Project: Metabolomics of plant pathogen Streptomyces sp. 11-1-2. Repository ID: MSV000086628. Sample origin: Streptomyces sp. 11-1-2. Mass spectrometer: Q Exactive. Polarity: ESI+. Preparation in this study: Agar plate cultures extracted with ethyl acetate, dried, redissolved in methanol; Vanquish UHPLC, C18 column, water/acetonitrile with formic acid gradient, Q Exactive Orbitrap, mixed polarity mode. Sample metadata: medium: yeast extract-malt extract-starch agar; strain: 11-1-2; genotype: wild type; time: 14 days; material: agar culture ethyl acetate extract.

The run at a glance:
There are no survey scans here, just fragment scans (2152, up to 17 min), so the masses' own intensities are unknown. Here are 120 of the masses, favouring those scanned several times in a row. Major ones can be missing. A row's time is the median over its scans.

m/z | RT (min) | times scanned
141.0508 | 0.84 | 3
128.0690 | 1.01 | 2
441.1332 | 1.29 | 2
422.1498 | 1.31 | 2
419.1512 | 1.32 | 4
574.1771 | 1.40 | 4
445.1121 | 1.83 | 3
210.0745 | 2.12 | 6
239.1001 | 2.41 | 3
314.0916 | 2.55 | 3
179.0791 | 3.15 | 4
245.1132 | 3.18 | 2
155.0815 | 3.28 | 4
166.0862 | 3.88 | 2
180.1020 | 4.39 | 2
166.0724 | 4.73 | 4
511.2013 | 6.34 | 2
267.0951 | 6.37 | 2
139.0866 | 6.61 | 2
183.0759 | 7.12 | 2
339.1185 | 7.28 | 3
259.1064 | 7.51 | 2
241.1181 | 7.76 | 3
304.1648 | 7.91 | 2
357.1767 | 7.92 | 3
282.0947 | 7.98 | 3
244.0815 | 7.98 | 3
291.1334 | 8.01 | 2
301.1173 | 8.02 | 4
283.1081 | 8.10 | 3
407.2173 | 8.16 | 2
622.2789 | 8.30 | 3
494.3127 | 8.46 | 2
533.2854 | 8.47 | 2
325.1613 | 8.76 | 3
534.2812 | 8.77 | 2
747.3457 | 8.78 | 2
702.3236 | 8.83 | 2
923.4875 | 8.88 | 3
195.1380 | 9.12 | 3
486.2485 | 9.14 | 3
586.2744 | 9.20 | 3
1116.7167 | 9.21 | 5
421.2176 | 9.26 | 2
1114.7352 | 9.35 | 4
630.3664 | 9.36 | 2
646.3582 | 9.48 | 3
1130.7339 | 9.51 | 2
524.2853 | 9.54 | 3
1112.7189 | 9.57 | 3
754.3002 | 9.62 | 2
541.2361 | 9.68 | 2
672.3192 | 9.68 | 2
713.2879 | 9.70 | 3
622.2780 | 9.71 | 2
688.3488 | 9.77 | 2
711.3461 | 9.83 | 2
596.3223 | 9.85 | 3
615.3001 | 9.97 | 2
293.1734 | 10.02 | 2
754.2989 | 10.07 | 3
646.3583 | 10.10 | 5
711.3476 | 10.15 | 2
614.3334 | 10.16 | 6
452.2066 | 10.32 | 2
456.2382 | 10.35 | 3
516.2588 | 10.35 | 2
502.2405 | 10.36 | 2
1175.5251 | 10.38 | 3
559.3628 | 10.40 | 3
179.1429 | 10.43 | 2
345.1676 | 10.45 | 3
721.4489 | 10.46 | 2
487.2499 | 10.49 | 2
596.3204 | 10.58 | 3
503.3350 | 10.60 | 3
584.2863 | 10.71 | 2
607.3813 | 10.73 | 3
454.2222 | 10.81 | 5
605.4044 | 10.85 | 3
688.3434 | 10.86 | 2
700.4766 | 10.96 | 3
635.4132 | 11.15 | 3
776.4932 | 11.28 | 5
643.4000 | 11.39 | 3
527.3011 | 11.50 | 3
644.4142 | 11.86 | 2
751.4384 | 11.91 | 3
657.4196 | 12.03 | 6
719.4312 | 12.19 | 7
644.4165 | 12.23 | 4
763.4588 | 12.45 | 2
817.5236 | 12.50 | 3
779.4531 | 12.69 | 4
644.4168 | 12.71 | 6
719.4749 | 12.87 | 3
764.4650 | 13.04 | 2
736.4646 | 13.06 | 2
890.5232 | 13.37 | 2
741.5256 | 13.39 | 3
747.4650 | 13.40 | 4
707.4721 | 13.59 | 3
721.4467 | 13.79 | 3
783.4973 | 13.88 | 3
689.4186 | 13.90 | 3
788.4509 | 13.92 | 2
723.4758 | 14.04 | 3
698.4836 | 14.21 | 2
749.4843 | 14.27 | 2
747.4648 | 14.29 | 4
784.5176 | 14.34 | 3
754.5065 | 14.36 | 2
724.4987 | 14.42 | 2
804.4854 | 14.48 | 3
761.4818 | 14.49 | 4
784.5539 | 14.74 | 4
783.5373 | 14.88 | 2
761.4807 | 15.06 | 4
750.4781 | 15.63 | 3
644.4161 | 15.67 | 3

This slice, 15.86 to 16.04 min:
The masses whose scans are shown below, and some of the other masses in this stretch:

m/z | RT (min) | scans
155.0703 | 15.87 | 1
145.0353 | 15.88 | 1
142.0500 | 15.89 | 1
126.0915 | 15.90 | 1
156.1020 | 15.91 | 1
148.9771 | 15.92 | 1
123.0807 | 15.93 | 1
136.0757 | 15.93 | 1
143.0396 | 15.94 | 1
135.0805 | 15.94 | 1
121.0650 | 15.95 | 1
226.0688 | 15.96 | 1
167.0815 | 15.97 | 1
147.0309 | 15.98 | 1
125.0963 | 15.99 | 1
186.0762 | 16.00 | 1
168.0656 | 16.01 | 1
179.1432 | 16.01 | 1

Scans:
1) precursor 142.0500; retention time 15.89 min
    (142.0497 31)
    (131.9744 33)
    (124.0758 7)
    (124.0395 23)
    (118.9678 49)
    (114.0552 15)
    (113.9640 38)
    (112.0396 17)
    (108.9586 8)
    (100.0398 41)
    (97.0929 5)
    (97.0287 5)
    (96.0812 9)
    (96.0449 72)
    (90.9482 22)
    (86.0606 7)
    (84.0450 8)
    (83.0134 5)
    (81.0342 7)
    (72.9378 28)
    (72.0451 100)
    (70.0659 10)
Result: Composition C6H8NO3+; not identified further.
Peak assignments:
- 142.0497 C6H8NO3+ precursor
- 124.0395 C6H6NO2+ (loss of H2O)
- 114.0552 C5H8NO2+ (loss of CO)
- 112.0396 C5H6NO2+ (loss of CH2O)
- 100.0398 C4H6NO2+ (loss of C2H2O)
- 97.0287 C5H5O2+ (loss of CH3NO)
- 96.0449 C5H6NO+ (loss of CH2O2)
- 86.0606 C4H8NO+ (loss of C2O2)
- 84.0450 C4H6NO+ (loss of C2H2O2)
- 83.0134 C4H3O2+ (loss of C2H5NO)
- 81.0342 C5H5O+ (loss of CH3NO2)
- 72.0451 C3H6NO+ (loss of C3H2O2)
- 70.0659 C4H8N+ (loss of C2O3)

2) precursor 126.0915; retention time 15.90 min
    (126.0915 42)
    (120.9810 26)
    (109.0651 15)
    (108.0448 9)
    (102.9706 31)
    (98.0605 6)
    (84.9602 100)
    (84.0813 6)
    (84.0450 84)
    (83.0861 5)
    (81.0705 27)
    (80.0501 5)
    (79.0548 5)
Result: C7H12NO+; most likely C7H11NO as [M+H]+. No structure assigned.

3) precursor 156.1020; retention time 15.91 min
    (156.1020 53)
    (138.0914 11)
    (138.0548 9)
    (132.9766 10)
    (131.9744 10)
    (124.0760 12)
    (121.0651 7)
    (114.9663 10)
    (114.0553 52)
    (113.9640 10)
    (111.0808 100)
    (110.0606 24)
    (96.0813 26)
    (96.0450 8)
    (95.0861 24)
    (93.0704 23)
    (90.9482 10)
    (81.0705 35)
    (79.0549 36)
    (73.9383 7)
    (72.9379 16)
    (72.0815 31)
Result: C8H14NO2+; most likely C8H13NO2 as [M+H]+. No structure assigned.
Peak assignments:
- 156.1020 C8H14NO2+ precursor
- 138.0914 C8H12NO+ (loss of H2O)
- 124.0760 C7H10NO+ (loss of CH4O)
- 121.0651 C8H9O+ (loss of H2O + NH3)
- 114.0553 C5H8NO2+ (loss of C3H6)
- 111.0808 C7H11O+ (loss of CH3NO)
- 110.0606 C6H8NO+ (loss of C2H6O)
- 96.0813 C6H10N+ (loss of C2H4O2)
- 96.0450 C5H6NO+ (loss of C3H8O)
- 95.0861 C7H11+ (loss of CH3NO2)
- 93.0704 C7H9+ (loss of CH5NO2)
- 81.0705 C6H9+ (loss of C2H5NO2)
- 79.0549 C6H7+ (loss of C2H7NO2)
- 72.0815 C4H10N+ (loss of C4H4O2)

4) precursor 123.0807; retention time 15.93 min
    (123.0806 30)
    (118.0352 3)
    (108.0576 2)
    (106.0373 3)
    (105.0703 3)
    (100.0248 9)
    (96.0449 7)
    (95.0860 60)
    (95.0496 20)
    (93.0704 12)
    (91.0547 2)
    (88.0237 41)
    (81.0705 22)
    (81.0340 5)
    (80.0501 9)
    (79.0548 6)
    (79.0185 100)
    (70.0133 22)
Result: C8H11O+; most likely C8H10O as [M+H]+. No structure assigned.
Peak assignments:
- 123.0806 C8H11O+ precursor
- 95.0860 C7H11+ (loss of CO)
- 95.0496 C6H7O+ (loss of C2H4)
- 93.0704 C7H9+ (loss of CH2O)
- 81.0705 C6H9+ (loss of C2H2O)
- 81.0340 C5H5O+ (loss of C3H6)
- 79.0548 C6H7+ (loss of C2H4O)
- 79.0185 C5H3O+ (loss of C3H8)
Chance of each structure for C8H10O [M+H]+:
- 4-Ethylphenol, CCc1ccc(O)cc1: 0.13
- 1-Phenylethanol, CC(O)c1ccccc1: 0.05
- 2-Methylbenzyl alcohol, Cc1ccccc1CO: 0.04
- 2,6-Xylenol, Cc1cccc(C)c1O: 0.03
- none of these: 0.75

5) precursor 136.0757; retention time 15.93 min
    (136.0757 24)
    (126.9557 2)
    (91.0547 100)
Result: Composition C8H10NO+; not identified further.
Peak assignments:
- 136.0757 C8H10NO+ precursor
- 91.0547 C7H7+ (loss of CH3NO)

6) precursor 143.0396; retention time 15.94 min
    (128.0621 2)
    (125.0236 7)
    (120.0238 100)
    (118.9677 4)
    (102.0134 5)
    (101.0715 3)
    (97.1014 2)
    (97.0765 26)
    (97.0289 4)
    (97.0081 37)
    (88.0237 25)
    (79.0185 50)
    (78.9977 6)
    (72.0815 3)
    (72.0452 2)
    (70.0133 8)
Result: Not annotated.

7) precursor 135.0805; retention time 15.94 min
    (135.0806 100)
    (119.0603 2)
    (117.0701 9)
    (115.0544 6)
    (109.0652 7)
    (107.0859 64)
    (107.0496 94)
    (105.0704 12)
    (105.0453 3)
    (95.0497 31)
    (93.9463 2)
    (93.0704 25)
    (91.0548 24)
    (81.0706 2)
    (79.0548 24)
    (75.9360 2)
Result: Composition C9H11O+; not identified further.
Peak assignments:
- 135.0806 C9H11O+ precursor
- 117.0701 C9H9+ (loss of H2O)
- 109.0652 C7H9O+ (loss of C2H2)
- 107.0859 C8H11+ (loss of CO)
- 107.0496 C7H7O+ (loss of C2H4)
- 105.0704 C8H9+ (loss of CH2O)
- 95.0497 C6H7O+ (loss of C3H4)
- 93.0704 C7H9+ (loss of C2H2O)
- 91.0548 C7H7+ (loss of C2H4O)
- 79.0548 C6H7+ (loss of C3H4O)

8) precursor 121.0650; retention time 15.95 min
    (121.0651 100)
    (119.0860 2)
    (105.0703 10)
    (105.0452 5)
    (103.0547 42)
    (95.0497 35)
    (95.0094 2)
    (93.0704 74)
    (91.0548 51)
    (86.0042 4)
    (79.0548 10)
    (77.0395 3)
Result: Composition C8H9O+; not identified further. Class: Benzene and substituted derivatives.
Peak assignments:
- 121.0651 C8H9O+ precursor
- 103.0547 C8H7+ (loss of H2O)
- 95.0497 C6H7O+ (loss of C2H2)
- 93.0704 C7H9+ (loss of CO)
- 91.0548 C7H7+ (loss of CH2O)
- 79.0548 C6H7+ (loss of C2H2O)
- 77.0395 C6H5+ (loss of C2H4O)

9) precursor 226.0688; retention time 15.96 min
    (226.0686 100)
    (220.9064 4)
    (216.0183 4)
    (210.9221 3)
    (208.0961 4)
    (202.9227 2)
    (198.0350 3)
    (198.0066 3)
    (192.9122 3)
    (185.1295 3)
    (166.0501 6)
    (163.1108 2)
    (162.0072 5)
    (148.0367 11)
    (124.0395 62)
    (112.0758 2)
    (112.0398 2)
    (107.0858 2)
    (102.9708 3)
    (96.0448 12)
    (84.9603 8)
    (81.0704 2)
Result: Composition C8H13NNaO5+; not identified further. Another ion of the same compound would help confirm this.
Peak assignments:
- 226.0686 C8H13NNaO5+ precursor
- 166.0501 C8H8NO3+
- 148.0367 C6H7NNaO2+ (loss of C2H6O3)
- 124.0395 C6H6NO2+
- 96.0448 C5H6NO+

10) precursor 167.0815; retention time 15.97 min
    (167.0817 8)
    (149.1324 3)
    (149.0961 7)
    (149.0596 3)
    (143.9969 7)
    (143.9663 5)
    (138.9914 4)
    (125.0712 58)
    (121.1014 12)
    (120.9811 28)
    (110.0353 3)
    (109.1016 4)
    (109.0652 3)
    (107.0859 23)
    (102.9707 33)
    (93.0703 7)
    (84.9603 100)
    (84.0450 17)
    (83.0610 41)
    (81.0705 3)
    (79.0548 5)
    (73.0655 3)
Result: Best ion formula, uncertain: C8H11N2O2+. The call may need more than this one scan. Much of the strong signal is not assigned to this ion.

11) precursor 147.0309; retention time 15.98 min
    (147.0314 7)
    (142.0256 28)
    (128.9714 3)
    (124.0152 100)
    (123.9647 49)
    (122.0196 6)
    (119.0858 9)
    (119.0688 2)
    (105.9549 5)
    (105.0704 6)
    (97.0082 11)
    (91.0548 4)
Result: Unassigned.

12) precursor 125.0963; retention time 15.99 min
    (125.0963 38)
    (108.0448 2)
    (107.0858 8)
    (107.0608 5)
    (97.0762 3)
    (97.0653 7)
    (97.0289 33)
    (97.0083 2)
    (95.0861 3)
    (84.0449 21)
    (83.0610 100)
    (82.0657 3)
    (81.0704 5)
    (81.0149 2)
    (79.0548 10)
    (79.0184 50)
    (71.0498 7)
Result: Best ion formula, uncertain: C8H13O+. The call may need more than this one scan. Much of the strong signal is not assigned to this ion.

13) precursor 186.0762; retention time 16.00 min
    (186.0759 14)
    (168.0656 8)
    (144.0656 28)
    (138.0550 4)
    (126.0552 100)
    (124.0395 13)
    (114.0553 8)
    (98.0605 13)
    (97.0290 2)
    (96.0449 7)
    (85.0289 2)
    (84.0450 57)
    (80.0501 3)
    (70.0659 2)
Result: Composition C8H12NO4+; not identified further.
Peak assignments:
- 186.0759 C8H12NO4+ precursor
- 168.0656 C8H10NO3+ (loss of H2O)
- 144.0656 C6H10NO3+ (loss of C2H2O)
- 126.0552 C6H8NO2+ (loss of C2H4O2)
- 124.0395 C6H6NO2+ (loss of C2H6O2)
- 114.0553 C5H8NO2+ (loss of C3H4O2)
- 98.0605 C5H8NO+ (loss of C3H4O3)
- 96.0449 C5H6NO+ (loss of C3H6O3)
- 84.0450 C4H6NO+
Chance of each structure:
- CC(=O)NC1C2OCC(O2)C(O)C1O as [M+H-H2O]+: 0.06
- N-acetylglucosamine, CC(=O)NC1C(O)OC(CO)C(O)C1O as [M+H-2H2O]+: 0.05
- CC(=O)NC1=CC(O)C(CO)OC1O as [M+H-H2O]+: 0.03
- none of these: 0.86

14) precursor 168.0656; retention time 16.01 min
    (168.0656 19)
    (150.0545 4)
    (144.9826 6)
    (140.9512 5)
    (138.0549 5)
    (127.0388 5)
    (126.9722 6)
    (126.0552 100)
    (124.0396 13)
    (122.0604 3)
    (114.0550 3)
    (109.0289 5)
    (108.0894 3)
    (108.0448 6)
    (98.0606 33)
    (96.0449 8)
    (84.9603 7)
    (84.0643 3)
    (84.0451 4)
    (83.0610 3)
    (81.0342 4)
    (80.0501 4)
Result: Composition C8H10NO3+; not identified further.
Peak assignments:
- 168.0656 C8H10NO3+ precursor
- 138.0549 C7H8NO2+ (loss of CH2O)
- 127.0388 C6H7O3+ (loss of C2H3N)
- 126.0552 C6H8NO2+ (loss of C2H2O)
- 124.0396 C6H6NO2+ (loss of C2H4O)
- 109.0289 C6H5O2+ (loss of C2H5NO)
- 108.0448 C6H6NO+ (loss of C2H4O2)
- 98.0606 C5H8NO+ (loss of C3H2O2)
- 96.0449 C5H6NO+ (loss of C3H4O2)
- 84.0451 C4H6NO+ (loss of C4H4O2)
- 81.0342 C5H5O+ (loss of C3H5NO2)
- 80.0501 C5H6N+ (loss of C3H4O3)

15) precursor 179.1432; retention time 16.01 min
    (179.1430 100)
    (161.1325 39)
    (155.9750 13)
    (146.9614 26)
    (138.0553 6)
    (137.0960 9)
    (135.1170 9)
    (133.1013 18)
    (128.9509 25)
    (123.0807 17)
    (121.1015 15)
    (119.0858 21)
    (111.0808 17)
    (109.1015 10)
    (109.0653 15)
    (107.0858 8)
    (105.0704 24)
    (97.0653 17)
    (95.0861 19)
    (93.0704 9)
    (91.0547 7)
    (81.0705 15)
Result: C12H19O+; most likely C12H18O as [M+H]+. No structure assigned.
Peak assignments:
- 179.1430 C12H19O+ precursor
- 161.1325 C12H17+ (loss of H2O)
- 137.0960 C9H13O+ (loss of C3H6)
- 135.1170 C10H15+ (loss of C2H4O)
- 133.1013 C10H13+ (loss of C2H6O)
- 123.0807 C8H11O+ (loss of C4H8)
- 121.1015 C9H13+ (loss of C3H6O)
- 119.0858 C9H11+ (loss of C3H8O)
- 111.0808 C7H11O+ (loss of C5H8)
- 109.1015 C8H13+ (loss of C4H6O)
- 109.0653 C7H9O+ (loss of C5H10)
- 107.0858 C8H11+ (loss of C4H8O)
- 105.0704 C8H9+ (loss of C4H10O)
- 97.0653 C6H9O+ (loss of C6H10)
- 95.0861 C7H11+ (loss of C5H8O)
- 93.0704 C7H9+ (loss of C5H10O)
- 91.0547 C7H7+ (loss of C5H12O)
- 81.0705 C6H9+ (loss of C6H10O)

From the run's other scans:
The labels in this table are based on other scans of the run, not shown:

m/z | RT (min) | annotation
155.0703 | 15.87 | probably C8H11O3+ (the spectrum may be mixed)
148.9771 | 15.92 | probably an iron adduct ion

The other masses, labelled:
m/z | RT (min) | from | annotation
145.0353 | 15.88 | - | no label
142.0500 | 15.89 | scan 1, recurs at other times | C6H8NO3+ (perhaps background, or a peak's tail)
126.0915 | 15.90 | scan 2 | probably C7H11NO [M+H]+
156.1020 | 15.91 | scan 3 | probably C8H13NO2 [M+H]+
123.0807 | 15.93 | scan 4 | probably C8H10O [M+H]+
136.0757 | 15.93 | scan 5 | C8H10NO+
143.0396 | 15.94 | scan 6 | no label
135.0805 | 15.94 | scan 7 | C9H11O+
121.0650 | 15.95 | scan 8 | C8H9O+
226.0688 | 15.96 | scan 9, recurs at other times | probably C8H13NNaO5+ (perhaps background, or a peak's tail)
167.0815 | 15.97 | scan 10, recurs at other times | tentatively C8H11N2O2+ (the spectrum may be mixed) (perhaps background, or a peak's tail)
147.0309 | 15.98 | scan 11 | no label
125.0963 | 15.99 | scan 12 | tentatively C8H13O+ (the spectrum may be mixed)
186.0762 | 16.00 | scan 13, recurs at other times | C8H12NO4+ (perhaps background, or a peak's tail)
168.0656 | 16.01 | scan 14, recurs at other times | C8H10NO3+ (perhaps background, or a peak's tail)
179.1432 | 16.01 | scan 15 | probably C12H18O [M+H]+